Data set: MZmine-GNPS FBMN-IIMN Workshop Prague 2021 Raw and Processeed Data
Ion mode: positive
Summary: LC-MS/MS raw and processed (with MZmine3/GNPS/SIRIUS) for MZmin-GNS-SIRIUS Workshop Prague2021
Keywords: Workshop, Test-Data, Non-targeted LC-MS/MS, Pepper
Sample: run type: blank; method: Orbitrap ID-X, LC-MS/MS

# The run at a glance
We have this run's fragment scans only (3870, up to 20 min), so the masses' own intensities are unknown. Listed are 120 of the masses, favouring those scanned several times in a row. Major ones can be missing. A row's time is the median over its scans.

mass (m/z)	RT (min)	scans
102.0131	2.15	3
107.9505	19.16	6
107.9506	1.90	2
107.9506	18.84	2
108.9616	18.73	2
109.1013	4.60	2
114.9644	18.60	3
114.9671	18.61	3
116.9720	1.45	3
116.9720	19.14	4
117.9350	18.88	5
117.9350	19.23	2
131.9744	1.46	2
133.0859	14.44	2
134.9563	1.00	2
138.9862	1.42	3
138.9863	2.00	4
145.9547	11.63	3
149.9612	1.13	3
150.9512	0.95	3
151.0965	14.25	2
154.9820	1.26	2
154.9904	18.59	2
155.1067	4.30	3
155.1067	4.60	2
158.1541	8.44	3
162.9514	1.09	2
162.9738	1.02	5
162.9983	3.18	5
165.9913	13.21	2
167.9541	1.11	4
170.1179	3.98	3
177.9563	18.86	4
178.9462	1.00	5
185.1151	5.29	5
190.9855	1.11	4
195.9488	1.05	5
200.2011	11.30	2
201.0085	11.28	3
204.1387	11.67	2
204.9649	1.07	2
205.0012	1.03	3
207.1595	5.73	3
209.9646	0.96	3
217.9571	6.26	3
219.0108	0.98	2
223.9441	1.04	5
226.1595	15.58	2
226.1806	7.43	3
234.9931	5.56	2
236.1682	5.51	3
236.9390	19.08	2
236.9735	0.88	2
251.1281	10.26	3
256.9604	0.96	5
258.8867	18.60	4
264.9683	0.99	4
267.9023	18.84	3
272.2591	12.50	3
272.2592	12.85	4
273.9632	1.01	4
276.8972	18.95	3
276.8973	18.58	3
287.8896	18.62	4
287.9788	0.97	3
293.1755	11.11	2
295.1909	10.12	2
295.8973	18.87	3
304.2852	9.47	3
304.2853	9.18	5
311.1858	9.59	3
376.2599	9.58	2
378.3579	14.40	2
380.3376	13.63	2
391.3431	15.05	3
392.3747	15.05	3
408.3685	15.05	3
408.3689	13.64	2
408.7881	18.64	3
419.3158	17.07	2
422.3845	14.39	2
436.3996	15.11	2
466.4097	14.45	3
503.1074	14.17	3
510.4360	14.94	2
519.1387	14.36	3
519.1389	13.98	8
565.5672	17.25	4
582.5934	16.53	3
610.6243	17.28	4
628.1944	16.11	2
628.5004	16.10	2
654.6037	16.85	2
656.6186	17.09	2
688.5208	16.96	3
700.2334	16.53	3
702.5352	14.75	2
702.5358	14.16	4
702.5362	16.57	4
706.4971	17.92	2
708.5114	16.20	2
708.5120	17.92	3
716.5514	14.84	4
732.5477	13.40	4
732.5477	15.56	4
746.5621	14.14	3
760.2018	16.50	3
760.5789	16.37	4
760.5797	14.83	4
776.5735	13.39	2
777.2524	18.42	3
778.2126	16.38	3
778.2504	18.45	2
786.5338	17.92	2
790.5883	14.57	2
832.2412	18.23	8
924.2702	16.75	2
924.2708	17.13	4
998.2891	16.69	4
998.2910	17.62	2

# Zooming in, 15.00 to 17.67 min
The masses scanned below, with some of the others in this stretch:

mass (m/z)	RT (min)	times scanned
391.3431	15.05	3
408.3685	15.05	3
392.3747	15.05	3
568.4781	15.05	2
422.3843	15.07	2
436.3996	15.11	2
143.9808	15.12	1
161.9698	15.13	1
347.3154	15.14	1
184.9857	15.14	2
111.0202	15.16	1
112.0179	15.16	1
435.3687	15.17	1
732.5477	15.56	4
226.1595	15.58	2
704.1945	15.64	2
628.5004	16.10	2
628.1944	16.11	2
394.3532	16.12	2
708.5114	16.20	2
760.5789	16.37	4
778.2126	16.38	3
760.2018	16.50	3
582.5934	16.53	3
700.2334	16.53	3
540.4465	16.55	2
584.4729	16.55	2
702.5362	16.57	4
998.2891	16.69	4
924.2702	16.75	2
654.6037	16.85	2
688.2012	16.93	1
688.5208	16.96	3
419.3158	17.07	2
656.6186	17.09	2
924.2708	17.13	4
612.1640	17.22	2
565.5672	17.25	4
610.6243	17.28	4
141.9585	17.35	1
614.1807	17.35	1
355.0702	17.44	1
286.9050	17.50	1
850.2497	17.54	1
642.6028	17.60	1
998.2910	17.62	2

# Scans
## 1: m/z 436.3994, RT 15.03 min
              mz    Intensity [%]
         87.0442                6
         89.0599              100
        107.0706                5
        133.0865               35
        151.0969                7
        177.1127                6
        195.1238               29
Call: Likely 2-[2-[2-(2-hexadecoxyethoxy)ethoxy]ethoxy]ethanol, CCCCCCCCCCCCCCCCOCCOCCOCCOCCO or a close isomer (C24H50O5, [M+NH4]+). Confidence 0.71. Class: Organooxygen compounds.
Peak assignments:
87.0442 C4H7O2+
107.0706 C4H11O3+
151.0969 C6H15O4+

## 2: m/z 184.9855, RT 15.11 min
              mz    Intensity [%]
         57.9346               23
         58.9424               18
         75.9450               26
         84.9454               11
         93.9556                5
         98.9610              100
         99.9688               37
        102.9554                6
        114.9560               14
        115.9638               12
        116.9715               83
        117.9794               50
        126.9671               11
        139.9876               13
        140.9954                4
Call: Reads as inorganic or metal-containing ion. Confidence 0.80.

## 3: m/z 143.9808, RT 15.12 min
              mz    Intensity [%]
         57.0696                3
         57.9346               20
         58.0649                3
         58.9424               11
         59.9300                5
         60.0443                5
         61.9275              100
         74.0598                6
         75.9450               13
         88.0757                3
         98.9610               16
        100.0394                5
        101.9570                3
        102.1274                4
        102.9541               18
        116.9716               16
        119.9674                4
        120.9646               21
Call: Reads as inorganic or metal-containing ion. Confidence 0.80.

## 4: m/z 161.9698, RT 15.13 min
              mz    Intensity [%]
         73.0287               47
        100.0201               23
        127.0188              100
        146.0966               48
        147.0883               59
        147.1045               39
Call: Unassigned.

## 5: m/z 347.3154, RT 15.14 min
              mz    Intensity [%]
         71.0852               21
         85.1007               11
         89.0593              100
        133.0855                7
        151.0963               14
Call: Likely 2-[2-(2-tetradecoxyethoxy)ethoxy]ethanol, CCCCCCCCCCCCCCOCCOCCOCCO or a close isomer (C20H42O4, [M+H]+). Confidence 0.70. Class: Organooxygen compounds.
Peak assignments:
71.0852 C5H11+
85.1007 C6H13+
151.0963 C6H15O4+

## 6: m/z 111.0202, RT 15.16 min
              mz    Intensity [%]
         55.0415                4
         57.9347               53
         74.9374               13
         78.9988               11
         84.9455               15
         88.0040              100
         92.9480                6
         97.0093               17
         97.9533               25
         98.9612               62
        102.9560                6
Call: Reads as inorganic or metal-containing ion. Confidence 0.80.

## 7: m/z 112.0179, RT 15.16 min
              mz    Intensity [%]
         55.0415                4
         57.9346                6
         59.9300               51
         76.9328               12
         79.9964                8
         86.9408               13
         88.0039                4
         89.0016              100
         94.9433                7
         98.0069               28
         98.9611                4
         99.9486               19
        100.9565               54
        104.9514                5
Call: Reads as inorganic or metal-containing ion. Confidence 0.80.

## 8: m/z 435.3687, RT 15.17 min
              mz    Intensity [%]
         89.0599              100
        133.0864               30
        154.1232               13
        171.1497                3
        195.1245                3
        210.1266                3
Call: Tentatively CCCCCCCCCCCCCCOCCOCCOCCOCCOCCO or a related isomer (C24H50O6, [M+H]+). Confidence 0.54. Class: Organooxygen compounds.

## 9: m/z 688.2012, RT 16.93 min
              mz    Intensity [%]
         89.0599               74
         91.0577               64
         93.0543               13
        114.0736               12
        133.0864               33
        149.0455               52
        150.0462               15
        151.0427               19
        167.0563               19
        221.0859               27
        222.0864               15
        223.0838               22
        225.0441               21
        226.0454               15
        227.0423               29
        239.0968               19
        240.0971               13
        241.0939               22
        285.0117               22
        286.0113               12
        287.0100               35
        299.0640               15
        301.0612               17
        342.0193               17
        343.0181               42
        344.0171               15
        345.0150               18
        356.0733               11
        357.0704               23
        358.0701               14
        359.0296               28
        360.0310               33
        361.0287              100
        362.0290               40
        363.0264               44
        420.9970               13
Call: Unassigned.

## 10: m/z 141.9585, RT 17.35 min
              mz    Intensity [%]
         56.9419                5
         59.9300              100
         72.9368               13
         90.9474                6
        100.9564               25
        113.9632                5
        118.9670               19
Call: Reads as inorganic or metal-containing ion. Confidence 0.80.

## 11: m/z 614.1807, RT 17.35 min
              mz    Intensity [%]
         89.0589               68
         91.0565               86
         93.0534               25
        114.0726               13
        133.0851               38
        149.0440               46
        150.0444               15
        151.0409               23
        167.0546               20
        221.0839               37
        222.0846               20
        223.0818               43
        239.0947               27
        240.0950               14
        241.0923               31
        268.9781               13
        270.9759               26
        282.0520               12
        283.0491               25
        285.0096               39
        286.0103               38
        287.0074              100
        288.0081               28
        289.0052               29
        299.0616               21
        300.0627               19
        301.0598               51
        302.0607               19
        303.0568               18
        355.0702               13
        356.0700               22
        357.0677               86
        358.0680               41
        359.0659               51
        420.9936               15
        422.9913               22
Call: No confident match or formula.

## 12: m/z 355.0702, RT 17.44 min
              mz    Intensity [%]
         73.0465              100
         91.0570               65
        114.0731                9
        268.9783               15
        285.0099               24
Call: Reads as siloxane background ion. Confidence 0.95.

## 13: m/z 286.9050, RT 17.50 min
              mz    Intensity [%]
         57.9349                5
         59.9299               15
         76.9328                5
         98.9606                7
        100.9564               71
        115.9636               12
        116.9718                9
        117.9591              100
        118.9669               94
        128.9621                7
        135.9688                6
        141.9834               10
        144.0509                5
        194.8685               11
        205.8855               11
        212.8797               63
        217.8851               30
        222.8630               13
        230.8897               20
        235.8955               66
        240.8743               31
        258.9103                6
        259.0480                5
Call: Reads as inorganic or metal-containing ion. Confidence 0.80.

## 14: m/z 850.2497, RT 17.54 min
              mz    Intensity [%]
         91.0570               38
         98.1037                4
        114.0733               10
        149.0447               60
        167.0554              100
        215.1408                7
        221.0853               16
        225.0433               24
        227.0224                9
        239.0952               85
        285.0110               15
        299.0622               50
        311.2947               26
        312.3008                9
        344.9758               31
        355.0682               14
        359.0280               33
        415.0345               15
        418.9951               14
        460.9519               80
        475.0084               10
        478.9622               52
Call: Reads as siloxane background ion. Confidence 0.95.

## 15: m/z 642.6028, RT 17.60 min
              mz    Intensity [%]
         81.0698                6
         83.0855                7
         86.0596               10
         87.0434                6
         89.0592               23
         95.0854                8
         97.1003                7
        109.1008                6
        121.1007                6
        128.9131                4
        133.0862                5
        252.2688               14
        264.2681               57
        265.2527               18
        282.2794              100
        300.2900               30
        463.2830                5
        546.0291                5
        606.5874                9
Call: Ion formula probably C39H80NO5+. Confidence 0.81.
Peak assignments:
81.0698 C6H9+
83.0855 C6H11+
86.0596 C4H8NO+
87.0434 C4H7O2+
95.0854 C7H11+
97.1003 C7H13+
109.1008 C8H13+
121.1007 C9H13+
252.2688 C17H34N+
264.2681 C18H34N+
265.2527 C18H33O+
282.2794 C18H36NO+
300.2900 C18H38NO2+

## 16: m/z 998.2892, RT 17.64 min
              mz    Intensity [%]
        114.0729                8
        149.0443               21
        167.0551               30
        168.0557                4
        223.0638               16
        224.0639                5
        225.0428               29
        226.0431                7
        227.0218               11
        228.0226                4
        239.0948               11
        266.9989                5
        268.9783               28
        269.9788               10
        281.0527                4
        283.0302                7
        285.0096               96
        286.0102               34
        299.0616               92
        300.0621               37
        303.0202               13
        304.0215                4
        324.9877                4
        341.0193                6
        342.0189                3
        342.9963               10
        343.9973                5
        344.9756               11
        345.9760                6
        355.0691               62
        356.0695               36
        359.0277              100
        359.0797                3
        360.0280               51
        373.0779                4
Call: Reads as siloxane background ion. Confidence 0.95.

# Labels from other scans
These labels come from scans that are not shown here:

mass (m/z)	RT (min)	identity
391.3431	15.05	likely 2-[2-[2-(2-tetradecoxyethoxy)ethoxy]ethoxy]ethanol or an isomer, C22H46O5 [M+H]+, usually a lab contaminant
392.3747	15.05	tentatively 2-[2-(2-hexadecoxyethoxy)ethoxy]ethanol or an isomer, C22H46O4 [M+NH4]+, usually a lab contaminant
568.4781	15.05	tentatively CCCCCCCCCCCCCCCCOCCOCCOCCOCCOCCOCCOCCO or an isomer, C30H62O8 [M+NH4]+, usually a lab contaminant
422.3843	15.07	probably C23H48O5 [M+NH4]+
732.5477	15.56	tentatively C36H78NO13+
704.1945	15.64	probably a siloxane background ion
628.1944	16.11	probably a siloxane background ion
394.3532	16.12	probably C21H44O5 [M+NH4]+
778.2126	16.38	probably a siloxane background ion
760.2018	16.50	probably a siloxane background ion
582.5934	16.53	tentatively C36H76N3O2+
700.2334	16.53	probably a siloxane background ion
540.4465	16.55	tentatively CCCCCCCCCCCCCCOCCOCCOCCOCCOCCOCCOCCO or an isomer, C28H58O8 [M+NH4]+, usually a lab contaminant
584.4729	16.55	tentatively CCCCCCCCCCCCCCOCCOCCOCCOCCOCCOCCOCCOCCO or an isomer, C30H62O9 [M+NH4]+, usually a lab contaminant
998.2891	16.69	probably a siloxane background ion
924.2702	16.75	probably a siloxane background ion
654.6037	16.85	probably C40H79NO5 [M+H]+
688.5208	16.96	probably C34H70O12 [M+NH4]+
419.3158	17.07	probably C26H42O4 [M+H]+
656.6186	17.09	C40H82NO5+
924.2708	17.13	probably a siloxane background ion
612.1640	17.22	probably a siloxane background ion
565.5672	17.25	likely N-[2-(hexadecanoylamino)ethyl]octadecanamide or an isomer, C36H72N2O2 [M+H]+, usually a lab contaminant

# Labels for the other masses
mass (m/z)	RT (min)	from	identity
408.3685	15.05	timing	probably [M+NH4]+ of the molecule that gives 391.3431 (C22H46O5), usually a lab contaminant
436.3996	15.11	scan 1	likely 2-[2-[2-(2-hexadecoxyethoxy)ethoxy]ethoxy]ethanol or an isomer, C24H50O5 [M+NH4]+, usually a lab contaminant
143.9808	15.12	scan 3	probably an inorganic or metal-containing ion
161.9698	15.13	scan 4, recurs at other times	unknown (perhaps background, or a peak's tail)
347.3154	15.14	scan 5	likely 2-[2-(2-tetradecoxyethoxy)ethoxy]ethanol or an isomer, C20H42O4 [M+H]+, usually a lab contaminant
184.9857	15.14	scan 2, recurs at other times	probably an inorganic or metal-containing ion (perhaps background, or a peak's tail)
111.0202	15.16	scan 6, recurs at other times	probably an inorganic or metal-containing ion (perhaps background, or a peak's tail)
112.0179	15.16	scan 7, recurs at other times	probably an inorganic or metal-containing ion (perhaps background, or a peak's tail)
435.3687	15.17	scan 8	tentatively CCCCCCCCCCCCCCOCCOCCOCCOCCOCCO or an isomer, C24H50O6 [M+H]+, usually a lab contaminant
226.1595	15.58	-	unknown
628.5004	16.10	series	likely a PEG-type polymer or detergent, in a series with steps of C2H4O
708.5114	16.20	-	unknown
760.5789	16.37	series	likely a PEG-type polymer or detergent, in a series with steps of C2H4O
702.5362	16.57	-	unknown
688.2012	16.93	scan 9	unknown
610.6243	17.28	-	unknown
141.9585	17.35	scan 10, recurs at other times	probably an inorganic or metal-containing ion (perhaps background, or a peak's tail)
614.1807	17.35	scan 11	unknown
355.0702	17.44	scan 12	probably a siloxane background ion
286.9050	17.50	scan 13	probably an inorganic or metal-containing ion
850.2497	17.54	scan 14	probably a siloxane background ion
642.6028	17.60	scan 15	tentatively C39H80NO5+
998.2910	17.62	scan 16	probably a siloxane background ion

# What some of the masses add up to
- At 15.05 min, 2 masses probably come from one molecule, likely 2-[2-[2-(2-tetradecoxyethoxy)ethoxy]ethoxy]ethanol or an isomer (C22H46O5), usually a lab contaminant: 391.3431 [M+H]+ and 408.3685 [M+NH4]+.